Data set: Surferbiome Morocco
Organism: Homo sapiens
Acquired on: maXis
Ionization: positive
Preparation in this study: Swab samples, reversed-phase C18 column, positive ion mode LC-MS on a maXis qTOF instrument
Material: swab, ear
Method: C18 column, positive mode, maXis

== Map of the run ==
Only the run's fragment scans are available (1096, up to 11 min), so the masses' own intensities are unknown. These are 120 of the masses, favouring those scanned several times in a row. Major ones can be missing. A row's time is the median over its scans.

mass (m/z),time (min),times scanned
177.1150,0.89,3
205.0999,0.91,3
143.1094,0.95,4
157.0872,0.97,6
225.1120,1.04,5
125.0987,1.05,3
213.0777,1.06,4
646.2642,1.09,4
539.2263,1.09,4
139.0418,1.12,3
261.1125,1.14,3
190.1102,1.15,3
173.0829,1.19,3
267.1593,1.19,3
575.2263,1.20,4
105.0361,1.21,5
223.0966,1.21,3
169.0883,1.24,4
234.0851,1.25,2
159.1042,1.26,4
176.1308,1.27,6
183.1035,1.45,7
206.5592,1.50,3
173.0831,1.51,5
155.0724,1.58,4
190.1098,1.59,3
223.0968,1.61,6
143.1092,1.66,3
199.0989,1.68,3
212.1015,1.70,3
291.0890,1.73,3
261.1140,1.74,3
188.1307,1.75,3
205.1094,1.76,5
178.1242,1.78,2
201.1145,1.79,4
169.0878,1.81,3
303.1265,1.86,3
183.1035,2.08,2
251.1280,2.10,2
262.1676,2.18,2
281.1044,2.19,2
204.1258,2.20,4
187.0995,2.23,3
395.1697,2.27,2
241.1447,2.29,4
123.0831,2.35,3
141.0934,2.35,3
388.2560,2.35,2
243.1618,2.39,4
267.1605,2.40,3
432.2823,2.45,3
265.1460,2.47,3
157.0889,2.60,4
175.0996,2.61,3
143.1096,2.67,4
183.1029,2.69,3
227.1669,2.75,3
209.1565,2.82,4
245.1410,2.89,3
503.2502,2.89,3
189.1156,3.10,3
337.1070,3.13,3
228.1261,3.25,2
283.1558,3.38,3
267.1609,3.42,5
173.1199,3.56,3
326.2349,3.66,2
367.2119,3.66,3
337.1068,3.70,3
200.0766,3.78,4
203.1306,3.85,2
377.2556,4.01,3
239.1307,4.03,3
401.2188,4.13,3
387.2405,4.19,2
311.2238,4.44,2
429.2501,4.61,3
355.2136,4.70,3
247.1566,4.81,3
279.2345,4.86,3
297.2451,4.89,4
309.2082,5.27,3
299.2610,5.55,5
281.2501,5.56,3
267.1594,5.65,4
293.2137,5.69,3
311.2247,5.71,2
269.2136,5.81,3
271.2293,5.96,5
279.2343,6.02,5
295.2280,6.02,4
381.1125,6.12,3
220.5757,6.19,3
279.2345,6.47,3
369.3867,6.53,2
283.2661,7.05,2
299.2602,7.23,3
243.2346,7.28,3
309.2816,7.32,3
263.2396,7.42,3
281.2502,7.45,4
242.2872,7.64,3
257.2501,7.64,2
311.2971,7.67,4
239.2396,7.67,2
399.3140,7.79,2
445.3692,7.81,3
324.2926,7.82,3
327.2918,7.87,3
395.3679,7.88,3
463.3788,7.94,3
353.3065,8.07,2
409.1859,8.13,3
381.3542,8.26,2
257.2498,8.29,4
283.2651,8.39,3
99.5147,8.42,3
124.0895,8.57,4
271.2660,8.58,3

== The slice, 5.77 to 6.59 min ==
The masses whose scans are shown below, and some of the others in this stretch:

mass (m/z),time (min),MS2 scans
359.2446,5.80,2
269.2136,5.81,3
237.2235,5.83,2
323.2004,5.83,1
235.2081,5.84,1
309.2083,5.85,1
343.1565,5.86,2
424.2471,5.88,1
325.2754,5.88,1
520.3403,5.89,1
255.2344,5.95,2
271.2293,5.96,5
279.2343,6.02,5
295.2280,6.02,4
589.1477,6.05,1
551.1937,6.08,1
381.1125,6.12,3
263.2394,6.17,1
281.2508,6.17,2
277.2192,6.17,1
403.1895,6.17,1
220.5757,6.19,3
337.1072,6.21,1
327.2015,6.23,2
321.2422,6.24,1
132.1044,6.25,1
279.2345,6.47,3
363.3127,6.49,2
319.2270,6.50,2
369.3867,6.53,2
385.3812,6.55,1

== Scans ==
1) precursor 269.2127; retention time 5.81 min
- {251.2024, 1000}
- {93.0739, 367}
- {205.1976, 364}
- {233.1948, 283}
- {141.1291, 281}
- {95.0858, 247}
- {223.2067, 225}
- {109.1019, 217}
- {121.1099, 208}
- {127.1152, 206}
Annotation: Ion formula C16H29O3+; adduct and structure open. Some main peaks are unassigned, so the spectrum may be mixed.

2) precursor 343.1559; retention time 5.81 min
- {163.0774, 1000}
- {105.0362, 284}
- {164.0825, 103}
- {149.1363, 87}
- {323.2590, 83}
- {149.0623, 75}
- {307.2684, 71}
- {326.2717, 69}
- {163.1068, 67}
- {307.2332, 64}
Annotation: [M+H]+ of C20H22O5; best candidate, uncertain: Di(propylene glycol) dibenzoate, CC(COCC(C)OC(=O)c1ccccc1)OC(=O)c1ccccc1. Confidence 0.52.
Peaks: 149.0623 C9H9O2+ | 163.0774 C10H11O2+
Ranked candidates for C20H22O5 [M+H]+: Di(propylene glycol) dibenzoate, CC(COCC(C)OC(=O)c1ccccc1)OC(=O)c1ccccc1 0.52 | 2-(2-benzoyloxypropoxy)propyl benzoate, CC(COC(=O)c1ccccc1)OCC(C)OC(=O)c1ccccc1 0.07 | 3-(3-benzoyloxypropoxy)propyl benzoate, O=C(OCCCOCCCOC(=O)c1ccccc1)c1ccccc1 0.07 | something else 0.34

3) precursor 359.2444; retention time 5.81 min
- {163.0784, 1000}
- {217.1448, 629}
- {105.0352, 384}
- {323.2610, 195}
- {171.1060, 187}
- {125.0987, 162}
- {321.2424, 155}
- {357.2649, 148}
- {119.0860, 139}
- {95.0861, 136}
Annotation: By mass alone: 125.0987 C8H13O+.

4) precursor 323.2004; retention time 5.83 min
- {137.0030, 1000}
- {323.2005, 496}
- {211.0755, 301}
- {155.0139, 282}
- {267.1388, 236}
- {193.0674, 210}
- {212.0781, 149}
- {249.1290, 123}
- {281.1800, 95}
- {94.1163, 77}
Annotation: Best ion formula, uncertain: C15H32O5P+. A better scan would help confirm this.

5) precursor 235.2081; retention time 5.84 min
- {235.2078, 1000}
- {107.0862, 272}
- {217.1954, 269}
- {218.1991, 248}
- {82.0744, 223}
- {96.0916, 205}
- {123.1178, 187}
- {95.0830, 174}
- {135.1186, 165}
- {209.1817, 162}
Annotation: Best ion formula, uncertain: C16H27O+. Some main peaks are unassigned, so the spectrum may be mixed.

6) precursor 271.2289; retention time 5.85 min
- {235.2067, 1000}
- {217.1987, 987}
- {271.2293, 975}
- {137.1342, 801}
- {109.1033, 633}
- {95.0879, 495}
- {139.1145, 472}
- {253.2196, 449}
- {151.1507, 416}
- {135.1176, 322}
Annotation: Ion formula C16H31O3+; adduct and structure open. Confidence 0.98.
Peaks: 95.0879 C7H11+ | 109.1033 C8H13+ | 135.1176 C10H15+ | 137.1342 C10H17+ | 139.1145 C9H15O+ | 151.1507 C11H19+ | 217.1987 C16H25+ loss of 3 H2O | 235.2067 C16H27O+ loss of 2 H2O | 253.2196 C16H29O2+ loss of H2O | 271.2293 C16H31O3+ (precursor)

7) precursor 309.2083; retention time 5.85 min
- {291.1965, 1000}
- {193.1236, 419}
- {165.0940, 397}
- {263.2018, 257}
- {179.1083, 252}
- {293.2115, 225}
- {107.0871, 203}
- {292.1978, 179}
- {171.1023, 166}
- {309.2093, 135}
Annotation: Ion formula C18H29O4+; adduct and structure open. Confidence 1.00.
Peaks: 107.0871 C8H11+ | 165.0940 C10H13O2+ | 171.1023 C9H15O3+ | 179.1083 C11H15O2+ | 193.1236 C12H17O2+ | 263.2018 C17H27O2+ loss of CH2O2 | 291.1965 C18H27O3+ loss of H2O

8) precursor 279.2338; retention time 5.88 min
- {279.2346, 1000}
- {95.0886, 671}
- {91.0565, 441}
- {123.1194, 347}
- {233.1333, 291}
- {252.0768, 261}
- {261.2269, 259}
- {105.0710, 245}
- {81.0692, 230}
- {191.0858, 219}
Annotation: Best ion formula, uncertain: C18H31O2+. Some main peaks are unassigned, so the spectrum may be mixed.

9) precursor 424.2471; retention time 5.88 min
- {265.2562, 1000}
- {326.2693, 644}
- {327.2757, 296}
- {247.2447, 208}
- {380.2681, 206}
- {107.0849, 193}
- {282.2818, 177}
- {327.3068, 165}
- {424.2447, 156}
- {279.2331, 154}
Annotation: Best ion formula, uncertain: C19H39NO7P+.

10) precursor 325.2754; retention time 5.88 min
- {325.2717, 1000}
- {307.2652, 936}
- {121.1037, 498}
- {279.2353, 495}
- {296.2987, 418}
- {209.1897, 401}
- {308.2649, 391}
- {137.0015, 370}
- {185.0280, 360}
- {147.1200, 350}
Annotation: Losses from the precursor: H2O to 307.2652, C2H6O to 279.2353. Formula candidates: C20H37O3+, score 0.73. The first would be C20H36O3 as [M+H]+. If C20H37O3+: assigned product ions: 307.2652 C20H35O2+, 279.2353 C18H31O2+, 209.1897 C14H25O+, 121.1037 C9H13+.

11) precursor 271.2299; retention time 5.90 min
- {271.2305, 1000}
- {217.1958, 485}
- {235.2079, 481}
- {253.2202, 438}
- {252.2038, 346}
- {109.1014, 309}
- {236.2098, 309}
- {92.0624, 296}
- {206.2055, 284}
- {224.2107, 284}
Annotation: Best ion formula, uncertain: C16H31O3+. Some main peaks are unassigned, so the spectrum may be mixed.

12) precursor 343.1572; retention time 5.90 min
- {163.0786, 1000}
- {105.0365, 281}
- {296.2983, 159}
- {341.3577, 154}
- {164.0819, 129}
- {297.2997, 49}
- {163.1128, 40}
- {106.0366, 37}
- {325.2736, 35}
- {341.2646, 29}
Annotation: Ion formula C20H23O5+; adduct and structure open. A better scan would help confirm this. Some main peaks are unassigned, so the spectrum may be mixed.

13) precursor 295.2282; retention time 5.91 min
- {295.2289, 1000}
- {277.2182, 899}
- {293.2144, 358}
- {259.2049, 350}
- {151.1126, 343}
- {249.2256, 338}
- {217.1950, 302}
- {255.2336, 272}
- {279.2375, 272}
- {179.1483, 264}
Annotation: Ion formula C18H31O3+; adduct and structure open.

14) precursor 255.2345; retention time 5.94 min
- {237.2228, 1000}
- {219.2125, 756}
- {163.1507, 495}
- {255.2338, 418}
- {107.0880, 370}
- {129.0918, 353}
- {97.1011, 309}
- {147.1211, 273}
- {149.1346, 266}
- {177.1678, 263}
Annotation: Ion formula C16H31O2+; adduct and structure open.

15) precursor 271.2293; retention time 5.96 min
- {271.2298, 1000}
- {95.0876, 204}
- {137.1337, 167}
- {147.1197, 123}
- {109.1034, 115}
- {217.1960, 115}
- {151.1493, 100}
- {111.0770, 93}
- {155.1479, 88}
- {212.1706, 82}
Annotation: Best ion formula, uncertain: C16H31O3+. Confidence 0.85.
Peaks: 95.0876 C7H11+ | 109.1034 C8H13+ | 137.1337 C10H17+ | 147.1197 C11H15+ | 151.1493 C11H19+ | 217.1960 C16H25+ loss of 3 H2O | 271.2298 C16H31O3+ (precursor)

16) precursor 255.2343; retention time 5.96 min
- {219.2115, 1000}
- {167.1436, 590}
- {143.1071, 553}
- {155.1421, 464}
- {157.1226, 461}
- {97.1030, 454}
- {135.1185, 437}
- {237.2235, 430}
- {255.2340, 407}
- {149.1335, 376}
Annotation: Ion formula C16H31O2+; adduct and structure open. Confidence 0.99.
Peaks: 97.1030 C7H13+ | 135.1185 C10H15+ | 143.1071 C8H15O2+ | 157.1226 C9H17O2+ loss of C7H14 | 167.1436 C11H19O+ loss of C5H12O | 219.2115 C16H27+ loss of 2 H2O | 237.2235 C16H29O+ loss of H2O | 255.2340 C16H31O2+ (precursor)

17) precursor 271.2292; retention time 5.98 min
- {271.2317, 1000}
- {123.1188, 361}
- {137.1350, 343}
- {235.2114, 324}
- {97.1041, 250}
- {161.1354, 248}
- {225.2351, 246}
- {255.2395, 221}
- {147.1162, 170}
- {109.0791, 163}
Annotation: Best ion formula, uncertain: C16H31O3+. Some main peaks are unassigned, so the spectrum may be mixed.

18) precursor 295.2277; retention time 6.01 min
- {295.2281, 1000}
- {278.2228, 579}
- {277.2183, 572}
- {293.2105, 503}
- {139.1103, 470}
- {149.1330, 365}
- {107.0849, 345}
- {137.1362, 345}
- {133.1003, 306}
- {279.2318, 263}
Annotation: Best ion formula, uncertain: C18H31O3+.

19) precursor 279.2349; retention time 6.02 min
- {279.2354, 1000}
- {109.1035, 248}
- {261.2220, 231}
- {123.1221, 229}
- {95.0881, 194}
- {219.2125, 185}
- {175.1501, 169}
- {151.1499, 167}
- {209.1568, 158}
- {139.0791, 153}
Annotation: Ion formula C18H31O2+; adduct and structure open.

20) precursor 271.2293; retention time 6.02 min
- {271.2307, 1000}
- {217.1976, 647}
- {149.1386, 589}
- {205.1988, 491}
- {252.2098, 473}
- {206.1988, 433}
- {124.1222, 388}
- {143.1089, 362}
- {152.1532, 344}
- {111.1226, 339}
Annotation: Best ion formula, uncertain: C16H31O3+.

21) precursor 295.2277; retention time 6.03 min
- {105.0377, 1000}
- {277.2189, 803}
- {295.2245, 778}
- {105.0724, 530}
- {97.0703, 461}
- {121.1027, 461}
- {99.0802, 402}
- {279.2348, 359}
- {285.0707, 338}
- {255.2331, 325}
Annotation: Losses from the precursor: H2O to 277.2189. By mass alone: 121.1027 C9H13+.

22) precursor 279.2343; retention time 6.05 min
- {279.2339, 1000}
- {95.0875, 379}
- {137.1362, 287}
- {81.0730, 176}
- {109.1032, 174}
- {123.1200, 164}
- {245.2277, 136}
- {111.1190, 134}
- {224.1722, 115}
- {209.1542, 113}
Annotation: Ion formula C18H31O2+; adduct and structure open.

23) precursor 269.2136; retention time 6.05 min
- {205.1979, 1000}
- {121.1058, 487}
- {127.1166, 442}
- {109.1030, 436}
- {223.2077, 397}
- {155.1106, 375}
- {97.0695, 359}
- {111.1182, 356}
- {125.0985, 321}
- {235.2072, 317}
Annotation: Best ion formula, uncertain: C16H29O3+. Some main peaks are unassigned, so the spectrum may be mixed.

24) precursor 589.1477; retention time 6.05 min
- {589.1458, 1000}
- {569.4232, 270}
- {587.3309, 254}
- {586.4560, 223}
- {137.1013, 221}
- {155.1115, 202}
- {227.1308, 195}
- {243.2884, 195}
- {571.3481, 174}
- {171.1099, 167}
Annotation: Best ion formula, uncertain: C30H30KO10+. This ion alone may not settle the call. Some main peaks are unassigned, so the spectrum may be mixed.

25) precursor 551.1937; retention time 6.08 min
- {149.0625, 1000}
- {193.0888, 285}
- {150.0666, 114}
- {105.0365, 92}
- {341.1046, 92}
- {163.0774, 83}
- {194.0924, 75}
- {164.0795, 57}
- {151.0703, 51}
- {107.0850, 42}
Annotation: Ion C30H31O10+, likely [M+H]+ of C30H30O10; structure open. Confidence 0.93. Likely class: Benzene and substituted derivatives.
Peaks: 107.0850 C8H11+ | 149.0625 C9H9O2+ | 163.0774 C10H11O2+ | 193.0888 C11H13O3+ | 341.1046 C19H17O6+
Ranked candidates for C30H30O10 [M+H]+: O=C(OCCOCCOC(=O)c1ccccc1C(=O)OCCOCCOC(=O)c1ccccc1)c1ccccc1 (in silico) 0.22 | something else 0.78

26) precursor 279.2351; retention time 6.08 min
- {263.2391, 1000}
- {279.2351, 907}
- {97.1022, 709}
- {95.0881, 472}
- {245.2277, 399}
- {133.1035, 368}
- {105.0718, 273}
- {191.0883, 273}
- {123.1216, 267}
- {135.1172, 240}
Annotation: Best ion formula, uncertain: C18H31O2+.

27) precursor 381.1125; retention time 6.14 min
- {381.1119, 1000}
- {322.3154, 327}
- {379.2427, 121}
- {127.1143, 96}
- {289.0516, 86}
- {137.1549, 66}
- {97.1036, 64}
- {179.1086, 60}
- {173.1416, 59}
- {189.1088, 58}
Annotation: By mass alone: 127.1143 C8H15O+, 97.1036 C7H13+.

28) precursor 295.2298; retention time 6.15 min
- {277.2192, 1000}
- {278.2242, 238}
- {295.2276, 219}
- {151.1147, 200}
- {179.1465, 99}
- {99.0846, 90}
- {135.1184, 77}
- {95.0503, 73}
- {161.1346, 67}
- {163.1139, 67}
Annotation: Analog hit: FA 18:2;O | [M+H]+ | delta -2.0157 | -H2. Formula C18H30O3, [M+H]+. The scaffold is a hypothesis.
Peaks: 135.1184 C10H15+ | 151.1147 C10H15O+ | 161.1346 C12H17+ | 163.1139 C11H15O+ | 179.1465 C12H19O+ | 277.2192 C18H29O2+ loss of H2O

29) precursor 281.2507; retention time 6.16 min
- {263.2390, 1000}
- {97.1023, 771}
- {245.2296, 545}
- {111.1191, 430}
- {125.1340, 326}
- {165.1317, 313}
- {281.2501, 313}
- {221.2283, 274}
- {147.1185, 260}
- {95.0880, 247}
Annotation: Ion C18H33O2+, likely [M+H]+ of C18H32O2; structure open. Confidence 0.92.
Peaks: 95.0880 C7H11+ | 97.1023 C7H13+ | 111.1191 C8H15+ | 125.1340 C9H17+ | 147.1185 C11H15+ | 221.2283 C16H29+ loss of C2H4O2 | 245.2296 C18H29+ loss of 2 H2O | 263.2390 C18H31O+ loss of H2O | 281.2501 C18H33O2+ (precursor)

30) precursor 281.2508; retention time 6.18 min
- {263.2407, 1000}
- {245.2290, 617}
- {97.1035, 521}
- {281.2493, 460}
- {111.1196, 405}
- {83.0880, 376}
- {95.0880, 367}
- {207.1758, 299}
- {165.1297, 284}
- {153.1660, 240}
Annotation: Ion formula C18H33O2+; adduct and structure open. Confidence 1.00. Likely class: Fatty Acyls.
Peaks: 95.0880 C7H11+ | 97.1035 C7H13+ | 153.1660 C11H21+ | 165.1297 C11H17O+ | 207.1758 C14H23O+ loss of C4H10O | 245.2290 C18H29+ loss of 2 H2O | 263.2407 C18H31O+ loss of H2O | 281.2493 C18H33O2+ (precursor)

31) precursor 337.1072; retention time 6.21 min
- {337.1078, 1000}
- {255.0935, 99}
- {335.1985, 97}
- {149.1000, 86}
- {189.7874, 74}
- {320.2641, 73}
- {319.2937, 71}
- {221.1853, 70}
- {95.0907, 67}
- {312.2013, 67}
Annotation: Ion formula C18H18NaO5+; adduct and structure open. This ion alone may not settle the call.

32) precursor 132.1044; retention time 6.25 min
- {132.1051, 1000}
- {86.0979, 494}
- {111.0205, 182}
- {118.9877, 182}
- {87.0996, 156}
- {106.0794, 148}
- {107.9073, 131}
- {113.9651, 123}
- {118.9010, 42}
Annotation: Losses from the precursor: CH2O2 to 86.0979. By mass alone: 86.0979 C5H12N+. Possible markers: 86.0979 (leucine or isoleucine immonium).

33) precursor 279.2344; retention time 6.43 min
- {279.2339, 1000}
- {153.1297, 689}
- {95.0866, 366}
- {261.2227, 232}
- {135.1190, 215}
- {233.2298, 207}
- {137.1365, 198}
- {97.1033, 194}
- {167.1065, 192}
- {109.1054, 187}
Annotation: Ion formula C18H31O2+; adduct and structure open. Confidence 1.00.
Peaks: 95.0866 C7H11+ | 97.1033 C7H13+ | 135.1190 C10H15+ | 153.1297 C10H17O+ | 167.1065 C10H15O2+ | 233.2298 C17H29+ loss of CH2O2 | 261.2227 C18H29O+ loss of H2O | 279.2339 C18H31O2+ (precursor)

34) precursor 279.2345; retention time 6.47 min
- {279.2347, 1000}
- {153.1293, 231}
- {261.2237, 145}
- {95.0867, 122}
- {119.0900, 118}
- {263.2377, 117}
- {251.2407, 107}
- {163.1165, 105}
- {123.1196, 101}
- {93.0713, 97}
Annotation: Ion formula C18H31O2+; adduct and structure open.

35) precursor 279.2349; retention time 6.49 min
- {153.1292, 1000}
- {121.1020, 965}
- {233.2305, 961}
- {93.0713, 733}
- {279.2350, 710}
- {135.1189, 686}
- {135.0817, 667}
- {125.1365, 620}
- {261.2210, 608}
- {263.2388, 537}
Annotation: Ion formula C18H31O2+; adduct and structure open. Confidence 1.00.
Peaks: 93.0713 C7H9+ | 121.1020 C9H13+ | 135.0817 C9H11O+ | 135.1189 C10H15+ | 153.1292 C10H17O+ | 233.2305 C17H29+ loss of CH2O2 | 261.2210 C18H29O+ loss of H2O | 279.2350 C18H31O2+ (precursor)

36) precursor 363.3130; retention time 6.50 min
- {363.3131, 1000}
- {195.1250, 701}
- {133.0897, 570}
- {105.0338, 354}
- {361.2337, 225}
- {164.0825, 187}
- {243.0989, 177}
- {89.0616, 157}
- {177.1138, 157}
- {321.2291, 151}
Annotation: Ion formula C20H43O5+; adduct and structure open. A better scan would help confirm this.

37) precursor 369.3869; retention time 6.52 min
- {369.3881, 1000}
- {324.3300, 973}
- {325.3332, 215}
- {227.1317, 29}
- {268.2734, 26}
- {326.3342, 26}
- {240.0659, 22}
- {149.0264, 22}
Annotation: Best ion formula, uncertain: C23H49N2O+. Confidence 0.80.
Peaks: 324.3300 C21H42NO+ loss of C2H7N | 369.3881 C23H49N2O+ (precursor)
Ranked candidates for C23H48N2O [M+H]+: Stearamidopropyl dimethylamine, CCCCCCCCCCCCCCCCCC(=O)NCCCN(C)C 0.33 | N-[3-(dimethylamino)propyl]-16-methylheptadecanamide, CC(C)CCCCCCCCCCCCCCC(=O)NCCCN(C)C 0.16 | N-[1-(dimethylamino)propan-2-yl]octadecanamide, CCCCCCCCCCCCCCCCCC(=O)NC(C)CN(C)C 0.03 | something else 0.48

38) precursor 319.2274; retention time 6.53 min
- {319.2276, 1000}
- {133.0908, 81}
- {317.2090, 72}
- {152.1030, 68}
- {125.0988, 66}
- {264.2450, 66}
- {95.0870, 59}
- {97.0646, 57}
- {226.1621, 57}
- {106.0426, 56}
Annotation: Best ion formula, uncertain: C18H32NaO3+. This ion alone may not settle the call.

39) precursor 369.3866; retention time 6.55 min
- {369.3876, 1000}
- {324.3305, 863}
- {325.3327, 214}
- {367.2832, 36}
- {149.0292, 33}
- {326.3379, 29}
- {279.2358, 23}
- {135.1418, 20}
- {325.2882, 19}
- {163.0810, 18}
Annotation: Best ion formula, uncertain: C23H49N2O+. A better scan would help confirm this. Confidence 0.78.
Peaks: 324.3305 C21H42NO+ loss of C2H7N | 369.3876 C23H49N2O+ (precursor)
Ranked candidates for C23H48N2O [M+H]+: Stearamidopropyl dimethylamine, CCCCCCCCCCCCCCCCCC(=O)NCCCN(C)C 0.24 | N-[3-(dimethylamino)propyl]-16-methylheptadecanamide, CC(C)CCCCCCCCCCCCCCC(=O)NCCCN(C)C 0.12 | something else 0.64

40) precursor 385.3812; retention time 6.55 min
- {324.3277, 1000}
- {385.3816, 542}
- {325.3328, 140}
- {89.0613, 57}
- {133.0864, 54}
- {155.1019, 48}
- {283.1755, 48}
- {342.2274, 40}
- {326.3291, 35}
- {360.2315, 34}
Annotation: By mass alone: 89.0613 C4H9O2+. Formula candidates: C23H49N2O2+, score 0.10.

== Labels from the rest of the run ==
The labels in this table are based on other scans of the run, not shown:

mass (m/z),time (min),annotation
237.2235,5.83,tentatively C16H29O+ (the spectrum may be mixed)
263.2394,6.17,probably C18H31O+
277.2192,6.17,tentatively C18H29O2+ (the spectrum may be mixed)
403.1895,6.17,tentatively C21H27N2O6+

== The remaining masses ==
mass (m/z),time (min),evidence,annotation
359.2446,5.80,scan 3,not assigned
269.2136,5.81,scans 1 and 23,probably C16H29O3+ (the spectrum may be mixed)
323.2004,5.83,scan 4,tentatively C15H32O5P+
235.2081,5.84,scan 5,tentatively C16H27O+ (the spectrum may be mixed)
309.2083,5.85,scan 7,C18H29O4+
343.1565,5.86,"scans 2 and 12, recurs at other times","tentatively Di(propylene glycol) dibenzoate, C20H22O5 [M+H]+, usually a lab contaminant (perhaps background, or a peak's tail)"
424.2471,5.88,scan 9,tentatively C19H39NO7P+
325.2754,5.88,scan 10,not assigned
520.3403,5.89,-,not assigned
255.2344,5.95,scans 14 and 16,probably C16H31O2+
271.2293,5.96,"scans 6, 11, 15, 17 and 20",C16H31O3+
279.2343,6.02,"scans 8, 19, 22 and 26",tentatively C18H31O2+ (the spectrum may be mixed)
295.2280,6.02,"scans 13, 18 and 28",probably C18H30O3 [M+H]+
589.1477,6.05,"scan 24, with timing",probably [M+K]+ of the molecule that gives 551.1937 (C30H30O10)
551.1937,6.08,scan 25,probably C30H30O10 [M+H]+
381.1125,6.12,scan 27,not assigned
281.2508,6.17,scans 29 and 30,probably C18H32O2 [M+H]+
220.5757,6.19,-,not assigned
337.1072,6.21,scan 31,probably C18H18NaO5+
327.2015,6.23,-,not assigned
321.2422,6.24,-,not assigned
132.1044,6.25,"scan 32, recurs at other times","not assigned (perhaps background, or a peak's tail)"
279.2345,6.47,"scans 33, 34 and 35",C18H31O2+
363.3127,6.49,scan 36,probably C20H43O5+
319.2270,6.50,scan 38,tentatively C18H32NaO3+
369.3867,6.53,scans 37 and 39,tentatively C23H49N2O+
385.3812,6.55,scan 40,not assigned

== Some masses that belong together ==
- At 6.08 min, 2 masses probably come from one molecule, C30H30O10: 551.1937 [M+H]+ and 589.1477 [M+K]+.